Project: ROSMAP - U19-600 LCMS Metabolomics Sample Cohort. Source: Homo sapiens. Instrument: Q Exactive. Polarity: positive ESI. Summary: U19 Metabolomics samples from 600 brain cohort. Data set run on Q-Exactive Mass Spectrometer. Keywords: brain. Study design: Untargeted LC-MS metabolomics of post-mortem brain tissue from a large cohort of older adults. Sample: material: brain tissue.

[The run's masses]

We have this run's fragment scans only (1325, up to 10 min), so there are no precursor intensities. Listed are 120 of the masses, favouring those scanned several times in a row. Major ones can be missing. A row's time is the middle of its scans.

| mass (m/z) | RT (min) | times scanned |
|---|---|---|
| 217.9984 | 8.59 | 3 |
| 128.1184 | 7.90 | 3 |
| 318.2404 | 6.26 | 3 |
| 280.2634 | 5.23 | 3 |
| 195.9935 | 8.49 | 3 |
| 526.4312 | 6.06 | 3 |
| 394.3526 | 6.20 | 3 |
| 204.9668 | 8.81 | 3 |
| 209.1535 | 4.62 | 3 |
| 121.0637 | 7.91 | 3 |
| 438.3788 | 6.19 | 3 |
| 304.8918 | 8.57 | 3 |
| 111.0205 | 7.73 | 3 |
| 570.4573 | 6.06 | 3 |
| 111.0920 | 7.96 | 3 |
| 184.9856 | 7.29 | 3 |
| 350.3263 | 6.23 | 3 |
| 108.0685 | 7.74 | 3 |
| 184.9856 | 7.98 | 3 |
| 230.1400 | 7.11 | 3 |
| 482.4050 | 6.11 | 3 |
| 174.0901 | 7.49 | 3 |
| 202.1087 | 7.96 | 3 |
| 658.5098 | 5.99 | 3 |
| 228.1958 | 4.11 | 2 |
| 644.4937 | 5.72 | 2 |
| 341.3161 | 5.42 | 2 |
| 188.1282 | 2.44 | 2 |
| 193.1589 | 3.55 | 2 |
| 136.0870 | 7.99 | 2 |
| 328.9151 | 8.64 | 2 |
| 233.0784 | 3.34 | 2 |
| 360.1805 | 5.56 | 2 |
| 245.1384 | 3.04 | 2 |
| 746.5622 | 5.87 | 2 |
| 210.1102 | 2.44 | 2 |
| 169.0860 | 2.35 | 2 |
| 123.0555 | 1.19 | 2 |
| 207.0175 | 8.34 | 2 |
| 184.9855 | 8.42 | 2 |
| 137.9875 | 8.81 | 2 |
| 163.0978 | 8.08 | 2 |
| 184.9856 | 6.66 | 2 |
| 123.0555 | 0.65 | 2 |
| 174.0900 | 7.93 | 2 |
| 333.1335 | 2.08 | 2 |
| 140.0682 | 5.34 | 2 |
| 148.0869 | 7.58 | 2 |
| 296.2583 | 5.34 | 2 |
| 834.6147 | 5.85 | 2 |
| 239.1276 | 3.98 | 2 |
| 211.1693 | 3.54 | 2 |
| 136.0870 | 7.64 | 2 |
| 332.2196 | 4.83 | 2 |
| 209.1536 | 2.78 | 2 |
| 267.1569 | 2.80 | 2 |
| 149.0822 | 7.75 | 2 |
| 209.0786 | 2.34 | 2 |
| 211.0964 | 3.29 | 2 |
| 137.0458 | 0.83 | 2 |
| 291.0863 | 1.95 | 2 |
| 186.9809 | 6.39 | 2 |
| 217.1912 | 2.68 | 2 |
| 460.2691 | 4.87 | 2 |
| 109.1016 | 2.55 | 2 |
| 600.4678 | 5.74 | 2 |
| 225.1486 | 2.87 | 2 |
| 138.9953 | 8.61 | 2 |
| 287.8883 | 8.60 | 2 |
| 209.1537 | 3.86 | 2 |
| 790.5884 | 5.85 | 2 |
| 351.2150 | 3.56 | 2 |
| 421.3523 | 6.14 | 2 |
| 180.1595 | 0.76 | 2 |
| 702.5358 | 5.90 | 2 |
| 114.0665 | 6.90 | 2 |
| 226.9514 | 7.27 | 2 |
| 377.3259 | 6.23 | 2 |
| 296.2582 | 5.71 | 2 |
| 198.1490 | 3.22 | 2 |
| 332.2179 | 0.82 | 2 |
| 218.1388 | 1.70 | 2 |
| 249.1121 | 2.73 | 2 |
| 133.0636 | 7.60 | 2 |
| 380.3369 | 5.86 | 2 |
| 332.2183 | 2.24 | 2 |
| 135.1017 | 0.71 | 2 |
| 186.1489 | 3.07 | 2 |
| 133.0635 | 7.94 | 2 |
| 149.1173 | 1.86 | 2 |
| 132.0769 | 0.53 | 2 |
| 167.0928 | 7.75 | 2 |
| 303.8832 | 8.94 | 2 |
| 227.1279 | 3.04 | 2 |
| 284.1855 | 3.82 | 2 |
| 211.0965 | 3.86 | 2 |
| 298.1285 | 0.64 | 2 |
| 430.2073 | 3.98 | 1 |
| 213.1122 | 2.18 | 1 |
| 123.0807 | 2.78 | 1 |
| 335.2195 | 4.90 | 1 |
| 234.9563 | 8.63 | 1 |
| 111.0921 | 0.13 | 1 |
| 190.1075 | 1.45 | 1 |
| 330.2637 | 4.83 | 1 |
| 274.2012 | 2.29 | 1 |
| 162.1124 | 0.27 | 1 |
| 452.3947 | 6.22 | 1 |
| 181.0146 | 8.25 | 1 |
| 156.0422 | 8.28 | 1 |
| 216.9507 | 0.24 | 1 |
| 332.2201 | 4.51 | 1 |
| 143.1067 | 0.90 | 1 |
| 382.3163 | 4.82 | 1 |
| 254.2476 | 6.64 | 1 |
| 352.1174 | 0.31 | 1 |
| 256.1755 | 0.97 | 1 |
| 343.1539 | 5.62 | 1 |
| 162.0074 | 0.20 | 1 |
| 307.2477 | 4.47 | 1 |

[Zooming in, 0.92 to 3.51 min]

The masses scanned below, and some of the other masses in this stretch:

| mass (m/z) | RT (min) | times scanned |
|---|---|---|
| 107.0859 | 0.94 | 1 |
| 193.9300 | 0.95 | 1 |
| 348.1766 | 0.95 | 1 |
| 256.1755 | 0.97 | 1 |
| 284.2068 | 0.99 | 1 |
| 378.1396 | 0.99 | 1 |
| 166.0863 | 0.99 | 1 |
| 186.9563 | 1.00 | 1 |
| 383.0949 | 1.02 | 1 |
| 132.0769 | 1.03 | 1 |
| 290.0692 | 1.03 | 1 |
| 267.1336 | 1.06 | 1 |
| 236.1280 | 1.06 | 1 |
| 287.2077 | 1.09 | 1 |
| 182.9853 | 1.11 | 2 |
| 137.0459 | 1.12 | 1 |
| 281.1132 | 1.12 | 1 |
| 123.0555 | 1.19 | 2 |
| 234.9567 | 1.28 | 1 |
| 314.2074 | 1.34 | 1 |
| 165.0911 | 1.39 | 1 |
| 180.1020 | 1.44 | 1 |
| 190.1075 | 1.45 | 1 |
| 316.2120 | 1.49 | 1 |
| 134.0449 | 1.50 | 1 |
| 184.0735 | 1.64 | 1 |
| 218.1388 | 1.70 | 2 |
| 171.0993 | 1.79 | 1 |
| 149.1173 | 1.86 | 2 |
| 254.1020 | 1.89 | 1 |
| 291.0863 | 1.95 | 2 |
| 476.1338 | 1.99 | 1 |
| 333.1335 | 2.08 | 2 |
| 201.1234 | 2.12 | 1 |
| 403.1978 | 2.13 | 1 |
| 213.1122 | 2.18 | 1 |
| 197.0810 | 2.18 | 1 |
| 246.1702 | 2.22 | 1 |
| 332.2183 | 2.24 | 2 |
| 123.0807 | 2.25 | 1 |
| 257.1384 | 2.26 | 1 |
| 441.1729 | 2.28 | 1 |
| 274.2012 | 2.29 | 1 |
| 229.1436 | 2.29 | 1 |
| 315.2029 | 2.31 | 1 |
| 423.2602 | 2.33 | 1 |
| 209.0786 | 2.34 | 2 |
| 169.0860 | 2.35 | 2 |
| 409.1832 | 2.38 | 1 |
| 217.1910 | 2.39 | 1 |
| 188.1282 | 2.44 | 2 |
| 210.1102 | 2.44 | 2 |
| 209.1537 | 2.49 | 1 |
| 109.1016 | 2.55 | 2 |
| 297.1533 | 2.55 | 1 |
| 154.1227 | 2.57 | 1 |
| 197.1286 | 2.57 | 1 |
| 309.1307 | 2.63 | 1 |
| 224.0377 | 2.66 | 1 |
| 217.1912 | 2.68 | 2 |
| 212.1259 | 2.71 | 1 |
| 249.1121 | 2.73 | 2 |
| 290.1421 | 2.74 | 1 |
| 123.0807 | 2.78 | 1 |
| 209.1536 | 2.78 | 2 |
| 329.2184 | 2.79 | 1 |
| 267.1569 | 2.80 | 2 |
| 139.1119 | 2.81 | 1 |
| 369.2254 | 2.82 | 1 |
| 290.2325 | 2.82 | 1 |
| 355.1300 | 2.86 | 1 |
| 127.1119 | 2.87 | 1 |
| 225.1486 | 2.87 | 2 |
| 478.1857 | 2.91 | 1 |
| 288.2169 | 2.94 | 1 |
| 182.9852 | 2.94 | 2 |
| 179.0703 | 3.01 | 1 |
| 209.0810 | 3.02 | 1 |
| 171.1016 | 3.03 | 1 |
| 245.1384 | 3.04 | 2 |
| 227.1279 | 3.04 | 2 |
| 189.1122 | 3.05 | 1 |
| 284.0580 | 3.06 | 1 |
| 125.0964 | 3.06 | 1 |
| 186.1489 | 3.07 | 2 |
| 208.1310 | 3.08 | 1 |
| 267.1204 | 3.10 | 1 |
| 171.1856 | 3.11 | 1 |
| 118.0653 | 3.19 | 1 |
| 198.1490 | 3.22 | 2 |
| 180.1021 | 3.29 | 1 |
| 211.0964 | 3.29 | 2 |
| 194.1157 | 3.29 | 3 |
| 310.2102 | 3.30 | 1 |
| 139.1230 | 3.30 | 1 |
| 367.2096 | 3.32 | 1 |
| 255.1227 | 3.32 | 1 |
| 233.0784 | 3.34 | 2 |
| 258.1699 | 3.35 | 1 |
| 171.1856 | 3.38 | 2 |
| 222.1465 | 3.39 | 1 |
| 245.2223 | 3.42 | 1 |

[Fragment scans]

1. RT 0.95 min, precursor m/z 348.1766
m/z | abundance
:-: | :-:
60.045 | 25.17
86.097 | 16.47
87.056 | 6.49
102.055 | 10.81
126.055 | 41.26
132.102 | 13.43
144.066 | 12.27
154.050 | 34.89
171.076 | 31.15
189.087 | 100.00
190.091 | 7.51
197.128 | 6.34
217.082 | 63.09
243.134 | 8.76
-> C14H26N3O7+; most likely C14H25N3O7 as [M+H]+. No structure assigned.
Peak formulas, by exact mass:
  60.045 = C2H6NO+
  86.097 = C5H12N+
  87.056 = C3H7N2O+
  102.055 = C4H8NO2+
  126.055 = C6H8NO2+
  132.102 = C6H14NO2+
  144.066 = C6H10NO3+
  154.050 = C7H8NO3+
  171.076 = C7H11N2O3+
  189.087 = C7H13N2O4+
  197.128 = C10H17N2O2+
  217.082 = C8H13N2O5+
  243.134 = C11H19N2O4+
Chance of each structure for C14H25N3O7 [M+H]+:
  Ser-Glu-Leu, CC(C)CC(NC(=O)C(CCC(=O)O)NC(=O)C(N)CO)C(=O)O 24%
  Ser-Glu-Ile, CCC(C)C(NC(=O)C(CCC(=O)O)NC(=O)C(N)CO)C(=O)O 7%
  something else 69%

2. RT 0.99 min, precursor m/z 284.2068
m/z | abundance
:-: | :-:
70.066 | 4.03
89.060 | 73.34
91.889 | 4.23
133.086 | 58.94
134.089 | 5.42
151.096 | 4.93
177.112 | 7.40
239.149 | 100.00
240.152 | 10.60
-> Tentatively 3,6,9,12,15-Pentaoxaheptadecan-1-ol, CCOCCOCCOCCOCCOCCO (C12H26O6, [M+NH4]+). Class: Organooxygen compounds.
Peak formulas, by exact mass:
  89.060 = C4H9O2+
  133.086 = C6H13O3+
  151.096 = C6H15O4+
  239.149 = C10H23O6+
Chance of each structure for C12H26O6 [M+NH4]+:
  3,6,9,12,15-Pentaoxaheptadecan-1-ol, CCOCCOCCOCCOCCOCCO 55%
  something else 45%

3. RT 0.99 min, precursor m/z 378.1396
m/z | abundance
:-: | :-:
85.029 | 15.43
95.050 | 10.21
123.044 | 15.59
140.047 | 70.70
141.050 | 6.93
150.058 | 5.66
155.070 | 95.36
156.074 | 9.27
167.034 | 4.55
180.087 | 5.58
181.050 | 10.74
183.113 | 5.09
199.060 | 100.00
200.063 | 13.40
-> Glucosyringic acid, COc1cc(C(=O)O)cc(OC)c1OC1OC(CO)C(O)C(O)C1O or a close isomer (C15H20O10, [M+NH4]+).
Peak formulas, by exact mass:
  85.029 = C4H5O2+
  95.050 = C6H7O+
  123.044 = C7H7O2+
  140.047 = C7H8O3+•
  155.070 = C8H11O3+
  167.034 = C8H7O4+
  180.087 = C6H14NO5+
  181.050 = C9H9O4+
  199.060 = C9H11O5+
Chance of each structure for C15H20O10 [M+NH4]+:
  Glucosyringic acid, COc1cc(C(=O)O)cc(OC)c1OC1OC(CO)C(O)C(O)C1O 40%
  Benzoic acid + 1O, 2MeO, O-Hex, COc1cc(C(=O)OC2OC(CO)C(O)C(O)C2O)cc(OC)c1O 12%
  something else 48%

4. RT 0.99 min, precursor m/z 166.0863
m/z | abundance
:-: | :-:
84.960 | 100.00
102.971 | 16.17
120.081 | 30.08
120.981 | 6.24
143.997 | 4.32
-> Composition C9H12NO2+; not identified further. Possibly formed in the source. Much of the strong signal is not assigned to this ion.

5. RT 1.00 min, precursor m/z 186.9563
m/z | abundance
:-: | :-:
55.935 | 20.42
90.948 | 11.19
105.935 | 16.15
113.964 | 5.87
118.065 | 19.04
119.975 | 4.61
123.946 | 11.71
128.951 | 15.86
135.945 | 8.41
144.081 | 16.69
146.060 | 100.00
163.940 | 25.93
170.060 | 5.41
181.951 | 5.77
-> Likely inorganic or metal-containing ion.

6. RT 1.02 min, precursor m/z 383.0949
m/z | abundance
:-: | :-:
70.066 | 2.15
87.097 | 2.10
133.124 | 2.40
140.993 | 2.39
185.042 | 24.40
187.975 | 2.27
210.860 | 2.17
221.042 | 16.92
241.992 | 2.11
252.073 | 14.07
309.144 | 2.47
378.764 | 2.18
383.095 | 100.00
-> Appears at about the same time as scan 3, and the two masses fit one molecule, C15H20O10, as [M+NH4]+ there and [M+Na]+ here. So this ion is probably C15H20NaO10+.
Peak formulas, by exact mass:
  133.124 = C7H17O2+
  185.042 = C6H10NaO5+
  221.042 = C9H10NaO5+
  383.095 = C15H20NaO10+ precursor

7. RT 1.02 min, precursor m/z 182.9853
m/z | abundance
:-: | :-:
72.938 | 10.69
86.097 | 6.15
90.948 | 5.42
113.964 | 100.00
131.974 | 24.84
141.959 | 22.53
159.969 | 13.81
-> Likely inorganic or metal-containing ion.

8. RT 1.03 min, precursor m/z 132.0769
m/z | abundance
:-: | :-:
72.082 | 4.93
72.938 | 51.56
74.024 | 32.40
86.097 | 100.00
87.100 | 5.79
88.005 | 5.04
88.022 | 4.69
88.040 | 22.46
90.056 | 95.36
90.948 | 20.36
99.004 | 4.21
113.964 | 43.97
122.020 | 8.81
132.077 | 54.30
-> Composition C4H10N3O2+; not identified further.

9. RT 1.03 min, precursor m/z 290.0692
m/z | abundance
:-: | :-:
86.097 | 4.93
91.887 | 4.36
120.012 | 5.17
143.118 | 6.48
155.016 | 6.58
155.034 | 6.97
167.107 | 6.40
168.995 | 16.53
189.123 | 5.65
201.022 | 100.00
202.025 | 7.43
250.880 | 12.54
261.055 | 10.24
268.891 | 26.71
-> Composition C11H16NO6S+; not identified further. This scan alone may not settle the call.
Peak formulas, by exact mass:
  86.097 = C5H12N+
  120.012 = C3H6NO2S+
  155.016 = C7H7O2S+
  155.034 = C7H7O4+
  167.107 = C10H15O2+
  168.995 = C7H5O3S+
  201.022 = C8H9O4S+

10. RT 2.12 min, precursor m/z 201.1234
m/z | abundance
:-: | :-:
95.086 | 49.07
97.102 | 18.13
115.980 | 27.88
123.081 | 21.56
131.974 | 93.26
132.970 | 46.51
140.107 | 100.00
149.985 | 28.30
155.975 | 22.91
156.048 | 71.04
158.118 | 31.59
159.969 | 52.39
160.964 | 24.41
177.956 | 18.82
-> Composition C9H17N2O3+; not identified further. This scan alone may not settle the call. Much of the strong signal is not assigned to this ion.

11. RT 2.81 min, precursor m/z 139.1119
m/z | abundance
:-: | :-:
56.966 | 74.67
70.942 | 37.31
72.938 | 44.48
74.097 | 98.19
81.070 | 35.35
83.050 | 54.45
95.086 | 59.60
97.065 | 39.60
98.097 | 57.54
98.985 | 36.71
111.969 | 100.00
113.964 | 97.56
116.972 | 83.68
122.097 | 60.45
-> Losses from the precursor: C3H6 to 97.065, C4H8 to 83.050. Fragments with one fitting formula: 98.097 C6H12N+, 97.065 C6H9O+, 95.086 C7H11+, 83.050 C5H7O+, 81.070 C6H9+.

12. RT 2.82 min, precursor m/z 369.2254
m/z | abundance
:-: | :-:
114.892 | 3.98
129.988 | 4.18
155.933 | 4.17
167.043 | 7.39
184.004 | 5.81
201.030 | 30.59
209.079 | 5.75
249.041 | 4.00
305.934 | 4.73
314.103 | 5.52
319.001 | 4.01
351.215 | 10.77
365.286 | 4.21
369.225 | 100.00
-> Ion formula probably C18H34NaO6+. This scan alone may not settle the call.

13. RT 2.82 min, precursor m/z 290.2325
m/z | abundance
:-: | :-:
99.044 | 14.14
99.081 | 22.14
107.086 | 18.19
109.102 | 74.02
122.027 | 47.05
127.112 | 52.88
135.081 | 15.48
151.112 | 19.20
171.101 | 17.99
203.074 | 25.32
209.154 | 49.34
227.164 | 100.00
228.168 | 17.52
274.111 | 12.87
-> C15H32NO4+; most likely C15H28O4 as [M+NH4]+. No structure assigned.
Peak formulas, by exact mass:
  99.044 = C5H7O2+
  99.081 = C6H11O+
  107.086 = C8H11+
  109.102 = C8H13+
  127.112 = C8H15O+
  135.081 = C9H11O+
  151.112 = C10H15O+
  209.154 = C13H21O2+
  227.164 = C13H23O3+

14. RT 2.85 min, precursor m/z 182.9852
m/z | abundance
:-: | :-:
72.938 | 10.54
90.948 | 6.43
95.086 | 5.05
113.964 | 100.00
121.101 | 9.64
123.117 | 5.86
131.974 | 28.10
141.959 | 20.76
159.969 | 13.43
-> Likely inorganic or metal-containing ion.

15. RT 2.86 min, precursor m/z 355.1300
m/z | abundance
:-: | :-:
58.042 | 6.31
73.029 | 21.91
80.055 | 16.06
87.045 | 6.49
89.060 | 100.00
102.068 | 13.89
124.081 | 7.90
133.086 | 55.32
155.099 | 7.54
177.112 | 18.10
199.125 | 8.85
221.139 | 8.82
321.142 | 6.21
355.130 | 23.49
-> C14H24N2NaO5S+; most likely C14H24N2O5S as [M+Na]+. No structure assigned. Another ion of the same compound would help confirm this.
Peak formulas, by exact mass:
  73.029 = C3H5O2+
  87.045 = C4H7O2+
  89.060 = C4H9O2+
  133.086 = C6H13O3+
  177.112 = C8H17O4+
  199.125 = C8H20N2NaS+
  221.139 = C10H21O5+
  321.142 = C14H22N2NaO5+
  355.130 = C14H24N2NaO5S+ precursor

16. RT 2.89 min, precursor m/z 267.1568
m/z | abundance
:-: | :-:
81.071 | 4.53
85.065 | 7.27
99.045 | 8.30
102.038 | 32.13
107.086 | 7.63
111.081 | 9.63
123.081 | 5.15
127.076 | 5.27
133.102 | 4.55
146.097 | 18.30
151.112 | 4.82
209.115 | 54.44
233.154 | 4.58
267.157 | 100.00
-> Fragments with one fitting formula: 146.097 C10H12N+, 127.076 C7H11O2+, 111.081 C7H11O+, 99.045 C5H7O2+, 85.065 C5H9O+.

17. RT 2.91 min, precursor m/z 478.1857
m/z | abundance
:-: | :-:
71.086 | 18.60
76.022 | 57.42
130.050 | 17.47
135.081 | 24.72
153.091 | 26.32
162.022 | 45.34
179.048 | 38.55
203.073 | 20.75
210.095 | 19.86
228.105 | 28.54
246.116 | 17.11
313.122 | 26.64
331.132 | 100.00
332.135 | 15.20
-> C19H32N3O9S+; most likely C19H31N3O9S as [M+H]+. No structure assigned. Class: Carboxylic acids and derivatives.
Peak formulas, by exact mass:
  71.086 = C5H11+
  76.022 = C2H6NS+
  130.050 = C5H8NO3+
  135.081 = C9H11O+
  153.091 = C9H13O2+
  162.022 = C5H8NO3S+
  179.048 = C5H11N2O3S+
  210.095 = C11H16NOS+
  228.105 = C11H18NO2S+
  313.122 = C14H21N2O4S+
Chance of each structure for C19H31N3O9S [M+H]+:
  CCCCCC(=O)C(CC(=O)O)SCC(NC(=O)CCC(N)C(=O)O)C(=O)NCC(=O)O (in silico) 5%
  NC(CCC(=O)NC(CSC1CC(=O)OC1CCCCCO)C(=O)NCC(=O)O)C(=O)O (in silico) 4%
  CCCCCC(=O)CC(SCC(NC(=O)CCC(N)C(=O)O)C(=O)NCC(=O)O)C(=O)O (in silico) 3%
  something else 88%

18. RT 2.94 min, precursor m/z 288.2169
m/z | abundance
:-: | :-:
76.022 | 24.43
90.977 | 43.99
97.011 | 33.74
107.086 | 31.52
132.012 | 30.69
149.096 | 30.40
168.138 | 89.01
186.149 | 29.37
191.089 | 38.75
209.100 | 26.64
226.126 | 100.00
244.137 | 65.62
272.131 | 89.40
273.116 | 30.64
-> Ion formula probably C15H30NO4+. This scan alone may not settle the call. Much of the strong signal is not assigned to this ion.

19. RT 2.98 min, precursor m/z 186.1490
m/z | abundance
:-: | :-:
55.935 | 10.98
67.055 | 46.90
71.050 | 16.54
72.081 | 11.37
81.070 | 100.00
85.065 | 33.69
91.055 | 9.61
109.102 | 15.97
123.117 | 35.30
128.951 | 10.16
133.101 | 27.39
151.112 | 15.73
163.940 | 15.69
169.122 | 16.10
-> C10H20NO2+; most likely C10H16O2 as [M+NH4]+. No structure assigned.
Peak formulas, by exact mass:
  67.055 = C5H7+
  71.050 = C4H7O+
  81.070 = C6H9+
  85.065 = C5H9O+
  91.055 = C7H7+
  109.102 = C8H13+
  123.117 = C9H15+
  133.101 = C10H13+
  151.112 = C10H15O+
  169.122 = C10H17O2+

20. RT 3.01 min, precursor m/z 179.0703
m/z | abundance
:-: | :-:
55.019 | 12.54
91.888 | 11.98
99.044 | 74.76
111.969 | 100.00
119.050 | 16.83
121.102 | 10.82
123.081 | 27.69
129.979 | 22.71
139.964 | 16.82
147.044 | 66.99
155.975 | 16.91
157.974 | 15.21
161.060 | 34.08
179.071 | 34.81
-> C10H11O3+; most likely C10H10O3 as [M+H]+. No structure assigned.
Peak formulas, by exact mass:
  55.019 = C3H3O+
  99.044 = C5H7O2+
  119.050 = C8H7O+
  123.081 = C8H11O+
  147.044 = C9H7O2+
  161.060 = C10H9O2+
  179.071 = C10H11O3+ precursor
Chance of each structure for C10H10O3 [M+H]+:
  Coniferyl aldehyde, COc1cc(C=CC=O)ccc1O 12%
  Methyl 4-hydroxycinnamate, COC(=O)C=Cc1ccc(O)cc1 8%
  3-(3-hydroxy-4-methoxyphenyl)prop-2-enal, COc1ccc(C=CC=O)cc1O 4%
  something else 76%

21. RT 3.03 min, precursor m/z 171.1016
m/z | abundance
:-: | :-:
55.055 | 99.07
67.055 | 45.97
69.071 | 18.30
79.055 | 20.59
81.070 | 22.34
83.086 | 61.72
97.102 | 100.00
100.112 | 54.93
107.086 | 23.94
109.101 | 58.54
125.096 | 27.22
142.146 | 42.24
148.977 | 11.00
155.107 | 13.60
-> C9H15O3+; most likely C9H14O3 as [M+H]+. No structure assigned.
Peak formulas, by exact mass:
  55.055 = C4H7+
  67.055 = C5H7+
  69.071 = C5H9+
  79.055 = C6H7+
  81.070 = C6H9+
  83.086 = C6H11+
  97.102 = C7H13+
  107.086 = C8H11+
  109.101 = C8H13+
  125.096 = C8H13O+

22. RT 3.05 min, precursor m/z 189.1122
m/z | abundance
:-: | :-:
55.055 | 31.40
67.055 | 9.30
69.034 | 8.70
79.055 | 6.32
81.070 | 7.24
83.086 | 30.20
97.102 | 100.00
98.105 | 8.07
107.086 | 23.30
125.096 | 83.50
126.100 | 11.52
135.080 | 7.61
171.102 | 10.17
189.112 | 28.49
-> Putatively Azelaic acid (C9H16O4, [M+H]+): O=C(O)CCCCCCCC(=O)O Lipid shorthand: FA 9:1;O2.
Peak formulas, by exact mass:
  55.055 = C4H7+
  67.055 = C5H7+
  69.034 = C4H5O+
  79.055 = C6H7+
  81.070 = C6H9+
  83.086 = C6H11+
  97.102 = C7H13+
  107.086 = C8H11+
  125.096 = C8H13O+
  135.080 = C9H11O+
  171.102 = C9H15O3+
  189.112 = C9H17O4+ precursor

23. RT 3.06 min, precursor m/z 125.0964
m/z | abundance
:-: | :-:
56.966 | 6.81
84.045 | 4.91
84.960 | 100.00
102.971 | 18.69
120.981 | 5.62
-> Ion formula probably C8H13O+. This scan alone may not settle the call. Much of the strong signal is not assigned to this ion.

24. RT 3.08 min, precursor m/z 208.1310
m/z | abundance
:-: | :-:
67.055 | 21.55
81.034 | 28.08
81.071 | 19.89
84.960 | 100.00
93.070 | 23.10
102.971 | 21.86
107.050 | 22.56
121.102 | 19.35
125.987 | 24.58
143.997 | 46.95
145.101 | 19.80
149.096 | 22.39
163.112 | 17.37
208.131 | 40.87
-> Fragments with one fitting formula: 81.071 C6H9+.

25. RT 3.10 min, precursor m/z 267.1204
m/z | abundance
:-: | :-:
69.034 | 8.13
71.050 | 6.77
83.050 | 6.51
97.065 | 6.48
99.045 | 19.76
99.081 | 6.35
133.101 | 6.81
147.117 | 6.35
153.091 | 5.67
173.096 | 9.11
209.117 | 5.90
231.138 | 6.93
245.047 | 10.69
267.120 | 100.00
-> C12H20NaO5+; most likely C12H20O5 as [M+Na]+. No structure assigned. This scan alone may not settle the call.
Peak formulas, by exact mass:
  69.034 = C4H5O+
  71.050 = C4H7O+
  83.050 = C5H7O+
  97.065 = C6H9O+
  99.045 = C5H7O2+
  99.081 = C6H11O+
  133.101 = C10H13+
  147.117 = C11H15+
  153.091 = C9H13O2+
  173.096 = C12H13O+
  209.117 = C12H17O3+
  267.120 = C12H20NaO5+ precursor

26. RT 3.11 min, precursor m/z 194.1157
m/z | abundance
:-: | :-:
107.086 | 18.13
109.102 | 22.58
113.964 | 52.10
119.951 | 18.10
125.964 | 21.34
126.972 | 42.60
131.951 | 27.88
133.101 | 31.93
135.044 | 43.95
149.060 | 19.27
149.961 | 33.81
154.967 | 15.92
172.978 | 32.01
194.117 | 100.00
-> Likely inorganic or metal-containing ion.

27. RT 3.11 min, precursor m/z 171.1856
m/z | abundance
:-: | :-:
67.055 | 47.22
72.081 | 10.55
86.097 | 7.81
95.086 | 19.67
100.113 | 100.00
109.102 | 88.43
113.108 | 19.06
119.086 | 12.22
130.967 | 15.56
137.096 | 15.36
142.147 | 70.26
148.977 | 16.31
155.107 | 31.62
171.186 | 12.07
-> C10H23N2+; most likely C10H22N2 as [M+H]+. No structure assigned.
Peak formulas, by exact mass:
  67.055 = C5H7+
  72.081 = C4H10N+
  86.097 = C5H12N+
  100.113 = C6H14N+
  113.108 = C6H13N2+
  171.186 = C10H23N2+ precursor

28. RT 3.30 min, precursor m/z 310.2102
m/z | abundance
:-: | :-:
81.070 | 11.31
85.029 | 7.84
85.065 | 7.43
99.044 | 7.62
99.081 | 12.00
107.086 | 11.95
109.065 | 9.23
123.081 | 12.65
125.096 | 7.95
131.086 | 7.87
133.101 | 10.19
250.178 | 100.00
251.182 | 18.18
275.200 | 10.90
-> Ion formula probably C18H29O4+. The selected precursor is its M+1 isotope peak.

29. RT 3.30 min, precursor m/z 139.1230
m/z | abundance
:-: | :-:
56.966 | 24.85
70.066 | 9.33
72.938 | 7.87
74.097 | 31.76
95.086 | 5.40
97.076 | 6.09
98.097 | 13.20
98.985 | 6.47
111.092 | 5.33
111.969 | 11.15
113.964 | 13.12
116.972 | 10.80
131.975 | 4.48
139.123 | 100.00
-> Ion formula probably C8H15N2+. This spectrum alone may not be enough to confirm it.

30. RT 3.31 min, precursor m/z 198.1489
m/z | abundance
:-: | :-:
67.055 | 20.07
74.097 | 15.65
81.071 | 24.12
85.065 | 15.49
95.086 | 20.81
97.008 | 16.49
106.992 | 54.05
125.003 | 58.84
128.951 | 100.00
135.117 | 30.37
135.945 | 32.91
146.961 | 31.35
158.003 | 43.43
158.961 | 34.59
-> Ion formula probably C11H20NO2+. This scan alone may not settle the call. Much of the strong signal is not assigned to this ion.

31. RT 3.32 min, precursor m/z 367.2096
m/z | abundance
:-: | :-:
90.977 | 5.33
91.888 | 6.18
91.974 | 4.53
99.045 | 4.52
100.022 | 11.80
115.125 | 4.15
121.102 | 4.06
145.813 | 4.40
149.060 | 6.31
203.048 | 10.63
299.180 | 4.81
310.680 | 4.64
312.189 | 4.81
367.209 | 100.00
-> Ion formula probably C18H32NaO6+. This scan alone may not settle the call.

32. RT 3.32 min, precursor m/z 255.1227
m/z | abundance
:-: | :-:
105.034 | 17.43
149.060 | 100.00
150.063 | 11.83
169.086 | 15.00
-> [M+H]+ of C13H18O5, probably 2-[2-(2-hydroxyethoxy)ethoxy]ethyl benzoate, O=C(OCCOCCOCCO)c1ccccc1. Class: Benzene and substituted derivatives.
Peak formulas, by exact mass:
  105.034 = C7H5O+ benzoyl
  149.060 = C9H9O2+ (*CCOC(=O)c1ccccc1)
  169.086 = C9H13O3+
Chance of each structure for C13H18O5 [M+H]+:
  2-[2-(2-hydroxyethoxy)ethoxy]ethyl benzoate, O=C(OCCOCCOCCO)c1ccccc1 77%
  something else 23%

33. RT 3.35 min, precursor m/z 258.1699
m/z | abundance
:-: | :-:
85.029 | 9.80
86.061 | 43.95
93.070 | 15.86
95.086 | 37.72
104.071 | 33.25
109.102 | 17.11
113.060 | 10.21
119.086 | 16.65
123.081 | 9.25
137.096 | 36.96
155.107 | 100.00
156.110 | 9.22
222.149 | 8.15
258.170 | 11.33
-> C13H24NO4+; most likely C13H23NO4 as [M+H]+. No structure assigned.
Peak formulas, by exact mass:
  85.029 = C4H5O2+
  86.061 = C4H8NO+
  93.070 = C7H9+
  95.086 = C7H11+
  104.071 = C4H10NO2+
  109.102 = C8H13+
  113.060 = C6H9O2+
  119.086 = C9H11+
  123.081 = C8H11O+
  137.096 = C9H13O+
  155.107 = C9H15O2+
  222.149 = C13H20NO2+
  258.170 = C13H24NO4+ precursor

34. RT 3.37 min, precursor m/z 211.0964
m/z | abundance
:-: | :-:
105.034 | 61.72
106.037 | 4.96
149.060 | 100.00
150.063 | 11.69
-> [M+H]+ of C11H14O4, probably 2-(2-Hydroxyethoxy)ethyl benzoate, O=C(OCCOCCO)c1ccccc1.
Peak formulas, by exact mass:
  105.034 = C7H5O+ benzoyl
  149.060 = C9H9O2+ (*CCOC(=O)c1ccccc1)
Chance of each structure for C11H14O4 [M+H]+:
  2-(2-Hydroxyethoxy)ethyl benzoate, O=C(OCCOCCO)c1ccccc1 76%
  something else 24%

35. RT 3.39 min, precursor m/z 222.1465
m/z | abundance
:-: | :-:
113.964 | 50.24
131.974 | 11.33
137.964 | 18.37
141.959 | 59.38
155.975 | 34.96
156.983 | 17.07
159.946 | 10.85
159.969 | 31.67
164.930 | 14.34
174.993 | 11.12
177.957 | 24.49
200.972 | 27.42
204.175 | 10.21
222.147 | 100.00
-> Likely inorganic or metal-containing ion.

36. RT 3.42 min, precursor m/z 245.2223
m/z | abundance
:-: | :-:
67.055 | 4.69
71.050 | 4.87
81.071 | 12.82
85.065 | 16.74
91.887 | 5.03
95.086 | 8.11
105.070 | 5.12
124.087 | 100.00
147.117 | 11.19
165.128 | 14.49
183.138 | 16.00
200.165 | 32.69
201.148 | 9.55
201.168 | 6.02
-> Losses from the precursor: C2H7N to 200.165. Fragments with one fitting formula: 85.065 C5H9O+.

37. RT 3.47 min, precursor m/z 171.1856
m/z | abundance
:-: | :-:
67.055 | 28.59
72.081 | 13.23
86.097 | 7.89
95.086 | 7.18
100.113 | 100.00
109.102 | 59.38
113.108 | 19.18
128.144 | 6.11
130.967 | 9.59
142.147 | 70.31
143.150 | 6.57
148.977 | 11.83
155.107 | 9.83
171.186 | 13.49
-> C10H23N2+; most likely C10H22N2 as [M+H]+. No structure assigned.
Peak formulas, by exact mass:
  67.055 = C5H7+
  72.081 = C4H10N+
  86.097 = C5H12N+
  100.113 = C6H14N+
  113.108 = C6H13N2+
  128.144 = C8H18N+
  171.186 = C10H23N2+ precursor

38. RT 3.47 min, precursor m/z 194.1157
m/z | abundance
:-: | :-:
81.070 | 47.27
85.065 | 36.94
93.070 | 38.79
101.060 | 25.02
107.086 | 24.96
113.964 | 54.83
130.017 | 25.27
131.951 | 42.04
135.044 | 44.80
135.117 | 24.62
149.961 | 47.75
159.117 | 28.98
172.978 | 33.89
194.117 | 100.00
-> Fragments with one fitting formula: 135.117 C10H15+, 101.060 C5H9O2+, 85.065 C5H9O+, 81.070 C6H9+.

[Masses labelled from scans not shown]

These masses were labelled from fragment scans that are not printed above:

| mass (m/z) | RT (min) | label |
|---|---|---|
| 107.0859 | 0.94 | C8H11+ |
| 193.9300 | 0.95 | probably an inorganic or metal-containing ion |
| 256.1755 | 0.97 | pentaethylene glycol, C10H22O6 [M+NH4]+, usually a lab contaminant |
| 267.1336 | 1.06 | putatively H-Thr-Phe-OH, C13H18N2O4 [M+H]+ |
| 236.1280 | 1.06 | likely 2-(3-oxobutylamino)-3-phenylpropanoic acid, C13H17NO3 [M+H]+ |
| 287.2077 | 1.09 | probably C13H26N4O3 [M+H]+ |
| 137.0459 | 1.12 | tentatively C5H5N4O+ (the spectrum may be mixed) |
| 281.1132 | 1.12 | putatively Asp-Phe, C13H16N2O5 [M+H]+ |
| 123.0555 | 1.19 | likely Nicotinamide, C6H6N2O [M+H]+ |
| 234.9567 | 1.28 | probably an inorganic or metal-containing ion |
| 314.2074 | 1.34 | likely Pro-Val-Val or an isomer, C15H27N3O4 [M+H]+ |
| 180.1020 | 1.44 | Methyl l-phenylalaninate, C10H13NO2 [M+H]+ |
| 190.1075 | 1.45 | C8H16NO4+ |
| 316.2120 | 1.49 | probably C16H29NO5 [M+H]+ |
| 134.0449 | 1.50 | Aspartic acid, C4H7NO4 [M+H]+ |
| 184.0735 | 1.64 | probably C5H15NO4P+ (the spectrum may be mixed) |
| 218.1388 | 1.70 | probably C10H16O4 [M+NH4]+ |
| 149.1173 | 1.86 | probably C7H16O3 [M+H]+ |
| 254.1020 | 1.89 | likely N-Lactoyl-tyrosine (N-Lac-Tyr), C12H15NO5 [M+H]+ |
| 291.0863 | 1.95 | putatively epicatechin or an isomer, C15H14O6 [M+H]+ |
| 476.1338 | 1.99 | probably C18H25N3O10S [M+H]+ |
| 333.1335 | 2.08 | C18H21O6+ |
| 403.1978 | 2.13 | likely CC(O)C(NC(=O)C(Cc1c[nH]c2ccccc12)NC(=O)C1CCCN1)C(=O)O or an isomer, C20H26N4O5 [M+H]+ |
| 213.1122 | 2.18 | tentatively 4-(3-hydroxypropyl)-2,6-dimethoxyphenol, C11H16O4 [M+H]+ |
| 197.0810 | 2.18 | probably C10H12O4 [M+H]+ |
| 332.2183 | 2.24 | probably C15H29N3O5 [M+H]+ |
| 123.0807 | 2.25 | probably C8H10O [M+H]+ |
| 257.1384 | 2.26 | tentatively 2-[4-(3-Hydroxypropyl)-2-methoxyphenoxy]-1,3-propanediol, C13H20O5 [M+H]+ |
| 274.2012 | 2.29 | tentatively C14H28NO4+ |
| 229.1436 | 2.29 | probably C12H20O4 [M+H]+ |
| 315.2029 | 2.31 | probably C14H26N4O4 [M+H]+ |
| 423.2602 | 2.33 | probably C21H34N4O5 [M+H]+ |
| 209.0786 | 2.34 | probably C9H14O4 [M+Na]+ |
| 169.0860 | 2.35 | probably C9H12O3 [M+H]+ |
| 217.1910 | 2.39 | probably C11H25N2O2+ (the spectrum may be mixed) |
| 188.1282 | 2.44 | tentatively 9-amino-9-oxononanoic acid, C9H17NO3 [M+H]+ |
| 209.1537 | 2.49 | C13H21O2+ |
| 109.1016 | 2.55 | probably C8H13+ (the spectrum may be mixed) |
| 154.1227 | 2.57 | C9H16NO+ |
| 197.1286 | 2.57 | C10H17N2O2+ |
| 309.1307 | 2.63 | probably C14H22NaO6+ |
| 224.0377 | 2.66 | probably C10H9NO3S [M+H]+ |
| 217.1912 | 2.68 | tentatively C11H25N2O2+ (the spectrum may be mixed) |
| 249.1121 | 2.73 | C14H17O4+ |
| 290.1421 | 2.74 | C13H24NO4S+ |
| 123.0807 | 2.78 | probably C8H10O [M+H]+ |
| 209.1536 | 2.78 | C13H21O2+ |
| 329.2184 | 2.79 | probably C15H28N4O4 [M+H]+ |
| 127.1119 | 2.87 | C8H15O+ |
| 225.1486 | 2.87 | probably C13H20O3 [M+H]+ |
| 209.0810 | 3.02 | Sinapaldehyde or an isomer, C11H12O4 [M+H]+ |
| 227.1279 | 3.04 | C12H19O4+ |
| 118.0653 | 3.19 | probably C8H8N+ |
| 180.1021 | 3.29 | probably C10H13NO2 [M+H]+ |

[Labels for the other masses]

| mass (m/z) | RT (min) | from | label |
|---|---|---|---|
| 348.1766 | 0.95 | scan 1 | probably C14H25N3O7 [M+H]+ |
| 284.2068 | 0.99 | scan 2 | tentatively 3,6,9,12,15-Pentaoxaheptadecan-1-ol, C12H26O6 [M+NH4]+, usually a lab contaminant |
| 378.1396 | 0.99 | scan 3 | Glucosyringic acid or an isomer, C15H20O10 [M+NH4]+ |
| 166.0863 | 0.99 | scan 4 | probably C9H12NO2+ (the spectrum may be mixed) |
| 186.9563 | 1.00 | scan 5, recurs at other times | probably an inorganic or metal-containing ion (perhaps background, or a peak's tail) |
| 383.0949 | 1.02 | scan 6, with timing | probably [M+Na]+ of the molecule that gives 378.1396 (Glucosyringic acid or an isomer) |
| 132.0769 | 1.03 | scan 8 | probably C4H10N3O2+ |
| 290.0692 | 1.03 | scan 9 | probably C11H16NO6S+ |
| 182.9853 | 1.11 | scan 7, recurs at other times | probably an inorganic or metal-containing ion (perhaps background, or a peak's tail) |
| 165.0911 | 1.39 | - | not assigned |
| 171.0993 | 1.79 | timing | probably [M+Na]+ of the molecule that gives 149.1173 (C7H16O3) |
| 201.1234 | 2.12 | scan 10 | probably C9H17N2O3+ (the spectrum may be mixed) |
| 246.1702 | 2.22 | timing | probably [M+NH4]+ of the molecule that gives 229.1436 (C12H20O4) |
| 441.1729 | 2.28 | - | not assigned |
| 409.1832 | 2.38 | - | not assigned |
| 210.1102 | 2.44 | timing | probably [M+Na]+ of the molecule that gives 188.1282 (tentatively 9-amino-9-oxononanoic acid) |
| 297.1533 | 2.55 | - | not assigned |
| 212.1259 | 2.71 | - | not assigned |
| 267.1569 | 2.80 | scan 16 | not assigned |
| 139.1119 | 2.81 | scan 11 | not assigned |
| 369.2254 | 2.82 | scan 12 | tentatively C18H34NaO6+ |
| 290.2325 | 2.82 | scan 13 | probably C15H28O4 [M+NH4]+ |
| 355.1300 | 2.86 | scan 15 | probably C14H24N2O5S [M+Na]+ |
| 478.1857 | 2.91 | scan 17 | probably C19H31N3O9S [M+H]+ |
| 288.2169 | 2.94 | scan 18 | tentatively C15H30NO4+ (the spectrum may be mixed) |
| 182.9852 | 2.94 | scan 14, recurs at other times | probably an inorganic or metal-containing ion (perhaps background, or a peak's tail) |
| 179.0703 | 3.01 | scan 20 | probably C10H10O3 [M+H]+ |
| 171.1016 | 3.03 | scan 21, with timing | probably [M+H-H2O]+ of the molecule that gives 189.1122 (putatively Azelaic acid) |
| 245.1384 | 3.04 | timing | probably [M+H]+ of the molecule that gives 267.1204 (C12H20O5) |
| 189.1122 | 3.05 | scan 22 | putatively Azelaic acid, C9H16O4 [M+H]+ |
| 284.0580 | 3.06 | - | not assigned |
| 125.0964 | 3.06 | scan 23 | tentatively C8H13O+ (the spectrum may be mixed) |
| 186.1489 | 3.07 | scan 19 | probably C10H16O2 [M+NH4]+ |
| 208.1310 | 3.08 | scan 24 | not assigned |
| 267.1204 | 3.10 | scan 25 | probably C12H20O5 [M+Na]+ |
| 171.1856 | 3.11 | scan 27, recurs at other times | probably C10H22N2 [M+H]+ (perhaps background, or a peak's tail) |
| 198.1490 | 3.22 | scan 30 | tentatively C11H20NO2+ (the spectrum may be mixed) |
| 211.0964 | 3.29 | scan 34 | likely 2-(2-Hydroxyethoxy)ethyl benzoate, C11H14O4 [M+H]+, usually a lab contaminant |
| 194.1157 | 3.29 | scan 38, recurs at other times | not assigned (perhaps background, or a peak's tail) |
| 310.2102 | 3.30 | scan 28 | perhaps an isotope peak of C18H29O4+ |
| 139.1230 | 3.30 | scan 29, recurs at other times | tentatively C8H15N2+ (perhaps background, or a peak's tail) |
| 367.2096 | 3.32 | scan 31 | tentatively C18H32NaO6+ |
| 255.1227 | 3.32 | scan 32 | likely 2-[2-(2-hydroxyethoxy)ethoxy]ethyl benzoate, C13H18O5 [M+H]+, usually a lab contaminant |
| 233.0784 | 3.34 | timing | probably [M+Na]+ of the molecule that gives 211.0964 (likely 2-(2-Hydroxyethoxy)ethyl benzoate), usually a lab contaminant |
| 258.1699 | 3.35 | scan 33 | probably C13H23NO4 [M+H]+ |
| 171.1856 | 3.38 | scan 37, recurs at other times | probably C10H22N2 [M+H]+ (perhaps background, or a peak's tail) |
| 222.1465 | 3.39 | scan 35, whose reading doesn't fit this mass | not assigned |
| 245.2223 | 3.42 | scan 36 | not assigned |

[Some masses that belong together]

- At 0.99 min, 2 masses probably come from one molecule, Glucosyringic acid or an isomer (C15H20O10): 378.1396 [M+NH4]+ and 383.0949 [M+Na]+.
- At 1.86 min, 2 masses probably come from one molecule, C7H16O3: 149.1173 [M+H]+ and 171.0993 [M+Na]+.
- At 2.29 min, 2 masses probably come from one molecule, C12H20O4: 229.1436 [M+H]+ and 246.1702 [M+NH4]+.
- At 2.44 min, 2 masses probably come from one molecule, tentatively 9-amino-9-oxononanoic acid (C9H17NO3): 188.1282 [M+H]+ and 210.1102 [M+Na]+.
- At 3.05 min, 2 masses probably come from one molecule, putatively Azelaic acid (C9H16O4): 189.1122 [M+H]+ and 171.1016 [M+H-H2O]+.
- At 3.10 min, 2 masses probably come from one molecule, C12H20O5: 267.1204 [M+Na]+ and 245.1384 [M+H]+.
- At 3.29 min, 2 masses probably come from one molecule, likely 2-(2-Hydroxyethoxy)ethyl benzoate (C11H14O4), usually a lab contaminant: 211.0964 [M+H]+ and 233.0784 [M+Na]+.